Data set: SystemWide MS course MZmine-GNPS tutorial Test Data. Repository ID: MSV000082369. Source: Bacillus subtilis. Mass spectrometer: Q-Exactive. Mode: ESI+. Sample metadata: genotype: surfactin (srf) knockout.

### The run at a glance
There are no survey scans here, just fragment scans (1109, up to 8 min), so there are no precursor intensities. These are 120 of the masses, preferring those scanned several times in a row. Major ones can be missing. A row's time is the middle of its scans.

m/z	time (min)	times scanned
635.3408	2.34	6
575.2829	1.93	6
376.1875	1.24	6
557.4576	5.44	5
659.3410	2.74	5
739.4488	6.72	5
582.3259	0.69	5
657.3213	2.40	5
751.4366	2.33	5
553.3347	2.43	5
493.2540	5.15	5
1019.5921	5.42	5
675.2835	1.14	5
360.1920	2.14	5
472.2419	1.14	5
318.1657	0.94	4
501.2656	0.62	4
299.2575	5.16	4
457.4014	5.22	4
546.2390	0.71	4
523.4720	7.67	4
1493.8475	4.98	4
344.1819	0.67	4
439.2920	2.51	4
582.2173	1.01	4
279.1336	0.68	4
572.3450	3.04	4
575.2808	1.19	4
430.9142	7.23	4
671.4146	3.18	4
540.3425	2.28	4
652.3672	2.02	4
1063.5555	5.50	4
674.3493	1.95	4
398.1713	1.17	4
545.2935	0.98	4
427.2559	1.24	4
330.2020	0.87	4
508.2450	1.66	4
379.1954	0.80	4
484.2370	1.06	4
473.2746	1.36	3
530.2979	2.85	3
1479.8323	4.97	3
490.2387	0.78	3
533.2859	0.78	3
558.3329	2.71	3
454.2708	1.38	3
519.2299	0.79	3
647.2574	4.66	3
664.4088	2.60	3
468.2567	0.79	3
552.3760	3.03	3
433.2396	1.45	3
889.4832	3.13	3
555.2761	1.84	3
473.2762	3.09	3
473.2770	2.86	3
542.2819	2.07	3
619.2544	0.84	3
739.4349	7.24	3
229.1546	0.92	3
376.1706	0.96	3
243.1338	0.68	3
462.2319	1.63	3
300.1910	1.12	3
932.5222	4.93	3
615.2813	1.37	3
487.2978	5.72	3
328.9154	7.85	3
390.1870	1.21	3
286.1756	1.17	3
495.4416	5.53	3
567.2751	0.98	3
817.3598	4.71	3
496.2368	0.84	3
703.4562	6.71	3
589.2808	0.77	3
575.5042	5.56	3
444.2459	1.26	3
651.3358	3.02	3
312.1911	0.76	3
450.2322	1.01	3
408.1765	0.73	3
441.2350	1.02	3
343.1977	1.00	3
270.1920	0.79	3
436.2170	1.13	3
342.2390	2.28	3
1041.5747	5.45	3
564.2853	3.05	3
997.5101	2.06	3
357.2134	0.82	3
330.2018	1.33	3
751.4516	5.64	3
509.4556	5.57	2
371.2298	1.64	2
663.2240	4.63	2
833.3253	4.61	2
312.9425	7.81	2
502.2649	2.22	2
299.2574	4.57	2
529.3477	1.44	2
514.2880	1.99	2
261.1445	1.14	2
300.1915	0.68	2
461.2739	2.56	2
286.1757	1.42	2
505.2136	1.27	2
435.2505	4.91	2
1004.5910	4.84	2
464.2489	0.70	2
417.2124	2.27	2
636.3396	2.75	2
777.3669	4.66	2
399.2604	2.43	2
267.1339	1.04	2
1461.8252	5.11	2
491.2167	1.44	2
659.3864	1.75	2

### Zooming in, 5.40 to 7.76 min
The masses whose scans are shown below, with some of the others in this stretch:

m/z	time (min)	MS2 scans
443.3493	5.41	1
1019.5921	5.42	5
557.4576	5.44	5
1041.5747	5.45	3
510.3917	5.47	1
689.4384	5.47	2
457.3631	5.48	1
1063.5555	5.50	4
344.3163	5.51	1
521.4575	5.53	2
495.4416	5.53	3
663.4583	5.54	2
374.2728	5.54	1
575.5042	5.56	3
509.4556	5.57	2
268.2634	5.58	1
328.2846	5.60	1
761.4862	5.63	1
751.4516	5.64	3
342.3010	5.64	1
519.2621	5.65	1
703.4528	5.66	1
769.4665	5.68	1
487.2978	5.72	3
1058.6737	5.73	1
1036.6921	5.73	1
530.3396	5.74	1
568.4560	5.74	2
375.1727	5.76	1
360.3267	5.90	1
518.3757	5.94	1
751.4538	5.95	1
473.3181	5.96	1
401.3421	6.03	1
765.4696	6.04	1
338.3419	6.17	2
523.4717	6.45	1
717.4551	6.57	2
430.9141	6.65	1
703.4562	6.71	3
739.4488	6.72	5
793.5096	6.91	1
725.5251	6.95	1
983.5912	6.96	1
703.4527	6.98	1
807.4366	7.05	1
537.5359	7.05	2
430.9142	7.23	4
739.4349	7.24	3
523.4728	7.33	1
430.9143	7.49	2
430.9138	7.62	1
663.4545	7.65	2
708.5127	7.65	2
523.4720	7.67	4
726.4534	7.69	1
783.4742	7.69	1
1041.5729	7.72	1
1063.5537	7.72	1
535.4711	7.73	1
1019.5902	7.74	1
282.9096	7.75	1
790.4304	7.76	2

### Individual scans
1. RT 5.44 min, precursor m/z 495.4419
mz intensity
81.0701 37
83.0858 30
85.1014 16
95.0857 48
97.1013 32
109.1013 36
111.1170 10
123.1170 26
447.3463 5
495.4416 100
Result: Tentative composition C31H59O4+. (p = 0.80).
Fragment ions: m/z 81.0701 C6H9+; m/z 83.0858 C6H11+; m/z 85.1014 C6H13+; m/z 95.0857 C7H11+; m/z 97.1013 C7H13+; m/z 109.1013 C8H13+; m/z 111.1170 C8H15+; m/z 123.1170 C9H15+; m/z 495.4416 precursor

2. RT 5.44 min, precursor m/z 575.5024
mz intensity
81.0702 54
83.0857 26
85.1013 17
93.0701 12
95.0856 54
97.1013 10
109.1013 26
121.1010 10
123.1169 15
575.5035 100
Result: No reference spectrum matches. Tentative formulas, best first: C37H67O4+, score 0.86. If C37H67O4+: fragment formulas: 123.1169 C9H15+, 121.1010 C9H13+, 109.1013 C8H13+, 97.1013 C7H13+, 95.0856 C7H11+, 93.0701 C7H9+, 85.1013 C6H13+, 83.0857 C6H11+, 81.0702 C6H9+.

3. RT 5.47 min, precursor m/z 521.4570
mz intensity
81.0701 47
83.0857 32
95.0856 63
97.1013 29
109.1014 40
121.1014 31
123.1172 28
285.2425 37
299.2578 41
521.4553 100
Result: Tentative composition C33H61O4+. (p = 0.61).
Fragment ions: m/z 81.0701 C6H9+; m/z 83.0857 C6H11+; m/z 95.0856 C7H11+; m/z 97.1013 C7H13+; m/z 109.1014 C8H13+; m/z 121.1014 C9H13+; m/z 123.1172 C9H15+; m/z 285.2425 C17H33O3+; m/z 299.2578 C18H35O3+; m/z 521.4553 precursor

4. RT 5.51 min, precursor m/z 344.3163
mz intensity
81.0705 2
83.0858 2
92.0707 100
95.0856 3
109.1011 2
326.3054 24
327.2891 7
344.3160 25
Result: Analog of Ser-C17:0 (CCCCCCCCCCCCCCCCC(=O)NC(CO)C(=O)O); mass difference -13.9793, +H2 -O. That gives C20H41NO3 ([M+H]+). Reads as a carbonyl reduced to CH2. Treat the relationship as a lead only.
Fragment ions: m/z 81.0705 C6H9+; m/z 83.0858 C6H11+; m/z 92.0707 C3H10NO2+; m/z 95.0856 C7H11+; m/z 109.1011 C8H13+; m/z 326.3054 C20H40NO2+ loss of H2O; m/z 344.3160 precursor

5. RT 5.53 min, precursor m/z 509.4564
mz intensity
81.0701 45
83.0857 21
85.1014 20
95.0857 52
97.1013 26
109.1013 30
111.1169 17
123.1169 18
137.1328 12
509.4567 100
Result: Tentative composition C32H61O4+. (p = 0.81).
Fragment ions: m/z 81.0701 C6H9+; m/z 83.0857 C6H11+; m/z 85.1014 C6H13+; m/z 95.0857 C7H11+; m/z 97.1013 C7H13+; m/z 109.1013 C8H13+; m/z 111.1169 C8H15+; m/z 123.1169 C9H15+; m/z 137.1328 C10H17+; m/z 509.4567 precursor

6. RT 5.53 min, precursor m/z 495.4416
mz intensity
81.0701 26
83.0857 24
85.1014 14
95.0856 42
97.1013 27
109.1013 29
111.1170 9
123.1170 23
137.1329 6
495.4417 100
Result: Tentative composition C31H59O4+. (p = 0.80).
Fragment ions: m/z 81.0701 C6H9+; m/z 83.0857 C6H11+; m/z 85.1014 C6H13+; m/z 95.0856 C7H11+; m/z 97.1013 C7H13+; m/z 109.1013 C8H13+; m/z 111.1170 C8H15+; m/z 123.1170 C9H15+; m/z 137.1329 C10H17+; m/z 495.4417 precursor

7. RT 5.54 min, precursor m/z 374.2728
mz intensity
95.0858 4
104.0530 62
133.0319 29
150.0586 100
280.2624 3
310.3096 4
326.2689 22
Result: C20H40NO3S+; most likely C20H39NO3S as [M+H]+. No structure assigned. (p = 0.98). Likely class: Carboxylic acids and derivatives.
Fragment ions: m/z 104.0530 C4H10NS+; m/z 133.0319 C5H9O2S+; m/z 150.0586 C5H12NO2S+; m/z 326.2689 C19H36NO3+ loss of CH4S

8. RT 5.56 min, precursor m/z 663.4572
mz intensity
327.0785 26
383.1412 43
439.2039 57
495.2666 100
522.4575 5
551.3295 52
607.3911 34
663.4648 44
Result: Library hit: Tris(2,4-di-tert-butylphenyl)phosphate; C42H63O4P; [M+H]+; P(=O)(Oc1ccc(C(C)(C)C)cc1C(C)(C)C)(Oc1ccc(C(C)(C)C)cc1C(C)(C)C)Oc1ccc(C(C)(C)C)cc1C(C)(C)C. Compound class: Organic acids and derivatives > Organic phosphoric acids and derivatives.
Fragment ions: m/z 383.1412 C22H24O4P+; m/z 439.2039 C26H32O4P+; m/z 495.2666 C30H40O4P+; m/z 551.3295 C34H48O4P+; m/z 607.3911 C38H56O4P+ loss of C4H8

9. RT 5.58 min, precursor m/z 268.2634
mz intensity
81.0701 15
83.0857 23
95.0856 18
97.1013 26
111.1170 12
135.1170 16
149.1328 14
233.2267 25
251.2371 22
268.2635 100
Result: The ion is C17H34NO+. (p = 1.00). Likely class: Fatty Acyls.
Fragment ions: m/z 81.0701 C6H9+; m/z 83.0857 C6H11+; m/z 95.0856 C7H11+; m/z 97.1013 C7H13+; m/z 111.1170 C8H15+; m/z 135.1170 C10H15+; m/z 233.2267 C17H29+ loss of H2O + NH3; m/z 251.2371 C17H31O+ loss of NH3; m/z 268.2635 precursor

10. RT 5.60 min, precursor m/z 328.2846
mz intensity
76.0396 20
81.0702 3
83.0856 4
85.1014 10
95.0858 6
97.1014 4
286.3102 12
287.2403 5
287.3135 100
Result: The ion is C19H38NO3+. Some main peaks are unassigned, so the spectrum may be mixed.

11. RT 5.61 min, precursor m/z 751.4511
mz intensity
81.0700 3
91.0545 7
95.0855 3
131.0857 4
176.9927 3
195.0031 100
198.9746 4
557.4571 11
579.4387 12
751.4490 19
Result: C39H69NaO10P+; most likely C39H69O10P as [M+Na]+. No structure assigned. (p = 0.95). Likely class: Glycerophospholipids.
Fragment ions: m/z 91.0545 C7H7+; m/z 195.0031 C3H9NaO6P+; m/z 751.4490 precursor

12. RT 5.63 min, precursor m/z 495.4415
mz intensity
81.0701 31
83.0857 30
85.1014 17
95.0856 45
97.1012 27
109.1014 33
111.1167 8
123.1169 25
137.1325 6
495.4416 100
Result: Tentative composition C31H59O4+. (p = 0.80).
Fragment ions: m/z 81.0701 C6H9+; m/z 83.0857 C6H11+; m/z 85.1014 C6H13+; m/z 95.0856 C7H11+; m/z 97.1012 C7H13+; m/z 109.1014 C8H13+; m/z 111.1167 C8H15+; m/z 123.1169 C9H15+; m/z 137.1325 C10H17+; m/z 495.4416 precursor

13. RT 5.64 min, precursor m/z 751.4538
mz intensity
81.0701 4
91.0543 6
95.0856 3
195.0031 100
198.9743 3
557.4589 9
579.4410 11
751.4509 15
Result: C39H69NaO10P+; most likely C39H69O10P as [M+Na]+. No structure assigned. (p = 0.95). Likely class: Glycerophospholipids.
Fragment ions: m/z 81.0701 C6H9+; m/z 91.0543 C7H7+; m/z 195.0031 C3H9NaO6P+; m/z 557.4589 C36H61O4+; m/z 751.4509 precursor

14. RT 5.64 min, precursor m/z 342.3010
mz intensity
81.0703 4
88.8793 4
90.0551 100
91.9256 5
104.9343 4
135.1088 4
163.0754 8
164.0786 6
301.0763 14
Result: The ion is C20H40NO3+. (p = 0.99). Likely class: Carboxylic acids and derivatives.
Fragment ions: m/z 90.0551 C3H8NO2+
Possible structures for C20H39NO3 [M+H]+ (probability): Ala-C17:0, CCCCCCCCCCCCCCCCC(=O)NC(C)C(=O)O (in silico), p=0.12; not listed, p=0.88

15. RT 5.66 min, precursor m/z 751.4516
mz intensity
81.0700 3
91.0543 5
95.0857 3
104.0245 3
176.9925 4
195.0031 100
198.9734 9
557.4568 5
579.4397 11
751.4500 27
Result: C39H69NaO10P+; most likely C39H69O10P as [M+Na]+. No structure assigned. (p = 0.95). Likely class: Glycerophospholipids.
Fragment ions: m/z 91.0543 C7H7+; m/z 176.9925 C3H7NaO5P+; m/z 195.0031 C3H9NaO6P+; m/z 751.4500 precursor

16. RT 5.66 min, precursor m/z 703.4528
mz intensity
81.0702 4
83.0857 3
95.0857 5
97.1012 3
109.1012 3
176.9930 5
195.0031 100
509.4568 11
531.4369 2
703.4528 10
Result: C35H69NaO10P+; most likely C35H69O10P as [M+Na]+. No structure assigned. (p = 0.96). Likely class: Glycerophospholipids.
Fragment ions: m/z 81.0702 C6H9+; m/z 95.0857 C7H11+; m/z 176.9930 C3H7NaO5P+; m/z 195.0031 C3H9NaO6P+; m/z 703.4528 precursor

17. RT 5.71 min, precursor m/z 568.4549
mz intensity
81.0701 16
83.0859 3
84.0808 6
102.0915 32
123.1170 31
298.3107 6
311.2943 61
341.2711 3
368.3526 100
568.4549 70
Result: C33H62NO6+; most likely C33H61NO6 as [M+H]+. No structure assigned. (p = 0.97). Likely class: Fatty Acyls.
Fragment ions: m/z 81.0701 C6H9+; m/z 84.0808 C5H10N+; m/z 102.0915 C5H12NO+; m/z 123.1170 C9H15+; m/z 298.3107 C19H40NO+; m/z 311.2943 C20H39O2+; m/z 368.3526 C23H46NO2+; m/z 568.4549 precursor
Possible structures for C33H61NO6 [M+H]+ (probability): CCCCCCCCCCCCCCCCCC(=O)OCCN1C(C)(C)CC(OC(=O)CCC(=O)O)CC1(C)C (in silico), p=0.22; not listed, p=0.78

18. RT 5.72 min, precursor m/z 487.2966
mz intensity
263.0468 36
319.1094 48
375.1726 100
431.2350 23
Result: [M+H]+ of C29H43O4P; best candidate, uncertain: CC(C)(C)c1cc2c(c(C(C)(C)C)c1)OP(=O)(O)Oc1c(cc(C(C)(C)C)cc1C(C)(C)C)C2. (p = 0.54). Likely class: Organic phosphoric acids and derivatives.
Fragment ions: m/z 263.0468 C13H12O4P+; m/z 319.1094 C17H20O4P+; m/z 375.1726 C21H28O4P+; m/z 431.2350 C25H36O4P+ loss of C4H8
Possible structures for C29H43O4P [M+H]+ (probability): CC(C)(C)c1cc2c(c(C(C)(C)C)c1)OP(=O)(O)Oc1c(cc(C(C)(C)C)cc1C(C)(C)C)C2, p=0.54; CC(C)(C)c1ccc2c(C(C)(C)C)c1Cc1c(C(C)(C)C)ccc(c1C(C)(C)C)OP(=O)(O)O2, p=0.04; COP1(=O)Oc2c(cc(C(C)(C)C)cc2C(C)(C)C)-c2cc(C(C)(C)C)cc(C(C)(C)C)c2O1, p=0.04; CC(C)(C)c1cc2c(c(C(C)(C)C)c1)Cc1c(cc(C(C)(C)C)cc1C(C)(C)C)OP(=O)(O)O2, p=0.04; not listed, p=0.34

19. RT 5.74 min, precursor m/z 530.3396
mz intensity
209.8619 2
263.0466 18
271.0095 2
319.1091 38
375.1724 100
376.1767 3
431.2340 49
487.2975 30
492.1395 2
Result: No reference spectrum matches. Tentative formulas, best first: C31H49NO4P+, score 0.86. Top candidate: [M+H]+ of C31H48NO4P. If C31H49NO4P+: fragment formulas: 487.2975 C29H44O4P+, 431.2340 C25H36O4P+, 375.1724 C21H28O4P+, 319.1091 C17H20O4P+, 263.0466 C13H12O4P+.

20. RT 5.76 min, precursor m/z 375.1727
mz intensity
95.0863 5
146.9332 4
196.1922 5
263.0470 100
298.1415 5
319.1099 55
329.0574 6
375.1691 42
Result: Tentative composition C21H28O4P+. (p = 0.62).
Fragment ions: m/z 95.0863 C7H11+; m/z 263.0470 C13H12O4P+; m/z 319.1099 C17H20O4P+ loss of C4H8; m/z 375.1691 precursor
Possible structures for C21H27O4P [M+H]+ (probability): CCCCOP(=O)(OCCCC)Oc1cccc2c1Cc1ccccc1-2 (in silico), p=0.11; CC(C)(C)c1ccc2c(c1)Cc1cc(C(C)(C)C)ccc1OP(=O)(O)O2, p=0.05; not listed, p=0.84

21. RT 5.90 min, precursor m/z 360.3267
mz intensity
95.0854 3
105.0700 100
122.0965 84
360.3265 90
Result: C24H42NO+; most likely C24H41NO as [M+H]+. No structure assigned. (p = 1.00). Likely class: Fatty Acyls.
Fragment ions: m/z 105.0700 C8H9+; m/z 122.0965 C8H12N+; m/z 360.3265 precursor

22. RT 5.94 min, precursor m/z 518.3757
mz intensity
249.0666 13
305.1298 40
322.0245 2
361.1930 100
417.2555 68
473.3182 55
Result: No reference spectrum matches. Tentative formulas, best first: C31H53NO3P+, score 0.22. Precursor loses C2H7N to 473.3182.

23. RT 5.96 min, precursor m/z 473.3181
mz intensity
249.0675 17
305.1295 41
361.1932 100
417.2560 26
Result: C29H46O3P+; most likely C29H45O3P as [M+H]+. No structure assigned. (p = 0.92). Likely class: Benzene and substituted derivatives.
Fragment ions: m/z 249.0675 C13H14O3P+; m/z 305.1295 C17H22O3P+; m/z 361.1932 C21H30O3P+; m/z 417.2560 C25H38O3P+ loss of C4H8
Possible structures for C29H45O3P [M+H]+ (probability): CC(C)(C)c1ccc(OP(C)(=O)Oc2ccc(C(C)(C)C)cc2C(C)(C)C)c(C(C)(C)C)c1, p=0.25; bis(2,4-ditert-butylphenyl) methyl phosphite, COP(Oc1ccc(C(C)(C)C)cc1C(C)(C)C)Oc1ccc(C(C)(C)C)cc1C(C)(C)C, p=0.14; Cc1cc(C(C)(C)C)c(OP(O)Oc2ccc(C(C)(C)C)cc2C(C)(C)C)c(C(C)(C)C)c1, p=0.11; not listed, p=0.50

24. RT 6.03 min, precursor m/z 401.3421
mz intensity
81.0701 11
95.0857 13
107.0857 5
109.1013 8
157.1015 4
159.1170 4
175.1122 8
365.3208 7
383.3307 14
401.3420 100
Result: Putatively 7-Oxocholesterol (C27H44O2, [M+H]+): CC(C)CCCC(C)C1CCC2C3C(=O)C=C4CC(O)CCC4(C)C3CCC12C Could also be Calcidiol (C=C1CCC(O)CC1=CC=C1CCCC2(C)C1CCC2C(C)CCCC(C)(C)O). (Lipids and lipid-like molecules > Steroids and steroid derivatives).
Fragment ions: m/z 81.0701 C6H9+; m/z 95.0857 C7H11+; m/z 107.0857 C8H11+; m/z 109.1013 C8H13+; m/z 157.1015 C12H13+; m/z 159.1170 C12H15+; m/z 175.1122 C12H15O+; m/z 365.3208 C27H41+ loss of 2 H2O; m/z 383.3307 C27H43O+ loss of H2O; m/z 401.3420 precursor

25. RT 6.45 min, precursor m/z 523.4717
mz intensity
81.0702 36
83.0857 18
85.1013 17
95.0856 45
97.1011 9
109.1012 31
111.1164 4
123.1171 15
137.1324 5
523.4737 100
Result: Tentative composition C33H63O4+. (p = 0.66).
Fragment ions: m/z 81.0702 C6H9+; m/z 83.0857 C6H11+; m/z 85.1013 C6H13+; m/z 95.0856 C7H11+; m/z 97.1011 C7H13+; m/z 109.1012 C8H13+; m/z 111.1164 C8H15+; m/z 123.1171 C9H15+; m/z 137.1324 C10H17+; m/z 523.4737 precursor

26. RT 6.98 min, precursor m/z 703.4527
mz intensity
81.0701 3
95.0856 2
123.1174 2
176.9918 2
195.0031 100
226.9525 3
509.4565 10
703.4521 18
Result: C35H69NaO10P+; most likely C35H69O10P as [M+Na]+. No structure assigned. (p = 0.96). Likely class: Glycerophospholipids.
Fragment ions: m/z 195.0031 C3H9NaO6P+; m/z 703.4521 precursor

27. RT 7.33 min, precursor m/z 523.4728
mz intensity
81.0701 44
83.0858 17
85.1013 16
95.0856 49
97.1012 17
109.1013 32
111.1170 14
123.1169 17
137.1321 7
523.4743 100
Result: Tentative composition C33H63O4+. (p = 0.66).
Fragment ions: m/z 81.0701 C6H9+; m/z 83.0858 C6H11+; m/z 85.1013 C6H13+; m/z 95.0856 C7H11+; m/z 97.1012 C7H13+; m/z 109.1013 C8H13+; m/z 111.1170 C8H15+; m/z 123.1169 C9H15+; m/z 137.1321 C10H17+; m/z 523.4743 precursor

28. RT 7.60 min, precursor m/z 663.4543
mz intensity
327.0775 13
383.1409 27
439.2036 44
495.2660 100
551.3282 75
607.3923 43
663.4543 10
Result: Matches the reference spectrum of Tris(2,4-di-tert-butylphenyl)phosphate. Formula C42H63O4P, ion [M+H]+, structure CC(C)(C)c1ccc(OP(=O)(Oc2ccc(C(C)(C)C)cc2C(C)(C)C)Oc2ccc(C(C)(C)C)cc2C(C)(C)C)c(C(C)(C)C)c1. Compound class: Organic acids and derivatives > Organic phosphoric acids and derivatives.
Fragment ions: m/z 383.1409 C22H24O4P+; m/z 439.2036 C26H32O4P+; m/z 495.2660 C30H40O4P+; m/z 551.3282 C34H48O4P+; m/z 607.3923 C38H56O4P+ loss of C4H8; m/z 663.4543 precursor

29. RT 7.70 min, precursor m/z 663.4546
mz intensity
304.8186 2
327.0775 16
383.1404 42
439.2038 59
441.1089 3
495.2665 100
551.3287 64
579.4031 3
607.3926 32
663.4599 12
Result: Neutral formula C42H63O4P ([M+H]+); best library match Tris(2,4-di-tert-butylphenyl)phosphate, SMILES CC(C)(C)c1ccc(OP(=O)(Oc2ccc(C(C)(C)C)cc2C(C)(C)C)Oc2ccc(C(C)(C)C)cc2C(C)(C)C)c(C(C)(C)C)c1. Class: Organic acids and derivatives / Organic phosphoric acids and derivatives.
Fragment ions: m/z 383.1404 C22H24O4P+; m/z 439.2038 C26H32O4P+; m/z 495.2665 C30H40O4P+; m/z 551.3287 C34H48O4P+; m/z 607.3926 C38H56O4P+ loss of C4H8; m/z 663.4599 precursor

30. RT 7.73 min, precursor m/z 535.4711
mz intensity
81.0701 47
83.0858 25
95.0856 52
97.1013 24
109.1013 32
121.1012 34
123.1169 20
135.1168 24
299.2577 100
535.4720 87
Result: Tentative composition C34H63O4+.
Fragment ions: m/z 81.0701 C6H9+; m/z 83.0858 C6H11+; m/z 95.0856 C7H11+; m/z 97.1013 C7H13+; m/z 109.1013 C8H13+; m/z 121.1012 C9H13+; m/z 123.1169 C9H15+; m/z 135.1168 C10H15+; m/z 299.2577 C18H35O3+; m/z 535.4720 precursor

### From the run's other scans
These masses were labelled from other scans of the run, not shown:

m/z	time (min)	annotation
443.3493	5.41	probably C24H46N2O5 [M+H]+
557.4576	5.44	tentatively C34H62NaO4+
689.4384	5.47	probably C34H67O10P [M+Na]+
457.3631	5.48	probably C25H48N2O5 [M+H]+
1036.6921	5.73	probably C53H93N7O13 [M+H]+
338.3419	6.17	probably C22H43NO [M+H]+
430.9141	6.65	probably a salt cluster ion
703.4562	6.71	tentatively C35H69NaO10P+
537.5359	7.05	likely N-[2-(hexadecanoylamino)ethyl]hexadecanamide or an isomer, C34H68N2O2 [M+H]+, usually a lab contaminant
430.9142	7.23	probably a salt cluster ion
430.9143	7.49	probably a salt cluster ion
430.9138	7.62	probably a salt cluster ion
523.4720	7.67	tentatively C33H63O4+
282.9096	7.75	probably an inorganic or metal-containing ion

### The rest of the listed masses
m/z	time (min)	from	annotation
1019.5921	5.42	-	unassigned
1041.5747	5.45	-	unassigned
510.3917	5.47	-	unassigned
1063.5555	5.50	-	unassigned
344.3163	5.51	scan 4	probably C20H41NO3 [M+H]+
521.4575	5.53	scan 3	tentatively C33H61O4+
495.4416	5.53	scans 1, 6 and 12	tentatively C31H59O4+
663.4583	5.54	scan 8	putatively Tris(2,4-di-tert-butylphenyl)phosphate, C42H63O4P [M+H]+, usually a lab contaminant
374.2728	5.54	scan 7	probably C20H39NO3S [M+H]+
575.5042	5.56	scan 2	unassigned
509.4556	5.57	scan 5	tentatively C32H61O4+
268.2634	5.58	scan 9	C17H34NO+
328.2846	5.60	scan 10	probably C19H38NO3+ (the spectrum may be mixed)
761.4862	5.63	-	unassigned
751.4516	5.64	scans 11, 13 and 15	probably C39H69O10P [M+Na]+
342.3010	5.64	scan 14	C20H40NO3+
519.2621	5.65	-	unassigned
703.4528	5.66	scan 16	probably C35H69O10P [M+Na]+
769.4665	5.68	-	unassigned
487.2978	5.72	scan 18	tentatively CC(C)(C)c1cc2c(c(C(C)(C)C)c1)OP(=O)(O)Oc1c(cc(C(C)(C)C)cc1C(C)(C)C)C2, C29H43O4P [M+H]+, usually a lab contaminant
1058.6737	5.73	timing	probably [M+Na]+ of the molecule that gives 1036.6921 (C53H93N7O13)
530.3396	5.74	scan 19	unassigned
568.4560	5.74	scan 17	probably C33H61NO6 [M+H]+
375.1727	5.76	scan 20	tentatively C21H28O4P+
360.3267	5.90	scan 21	probably C24H41NO [M+H]+
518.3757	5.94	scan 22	unassigned
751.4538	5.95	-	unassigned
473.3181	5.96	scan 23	probably C29H45O3P [M+H]+
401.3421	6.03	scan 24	putatively 7-Oxocholesterol or an isomer, C27H44O2 [M+H]+
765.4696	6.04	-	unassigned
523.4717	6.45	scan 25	tentatively C33H63O4+
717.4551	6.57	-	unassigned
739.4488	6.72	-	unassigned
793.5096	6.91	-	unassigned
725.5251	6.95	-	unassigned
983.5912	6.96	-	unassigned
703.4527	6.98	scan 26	probably C35H69O10P [M+Na]+
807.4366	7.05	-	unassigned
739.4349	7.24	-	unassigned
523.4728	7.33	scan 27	tentatively C33H63O4+
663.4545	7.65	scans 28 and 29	putatively Tris(2,4-di-tert-butylphenyl)phosphate, C42H63O4P [M+H]+, usually a lab contaminant
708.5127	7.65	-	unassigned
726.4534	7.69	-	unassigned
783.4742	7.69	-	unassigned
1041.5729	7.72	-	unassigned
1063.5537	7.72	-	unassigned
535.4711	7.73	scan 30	tentatively C34H63O4+
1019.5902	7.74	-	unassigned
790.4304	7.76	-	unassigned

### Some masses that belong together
- At 5.73 min, 2 masses probably come from one molecule, C53H93N7O13: 1036.6921 [M+H]+ and 1058.6737 [M+Na]+.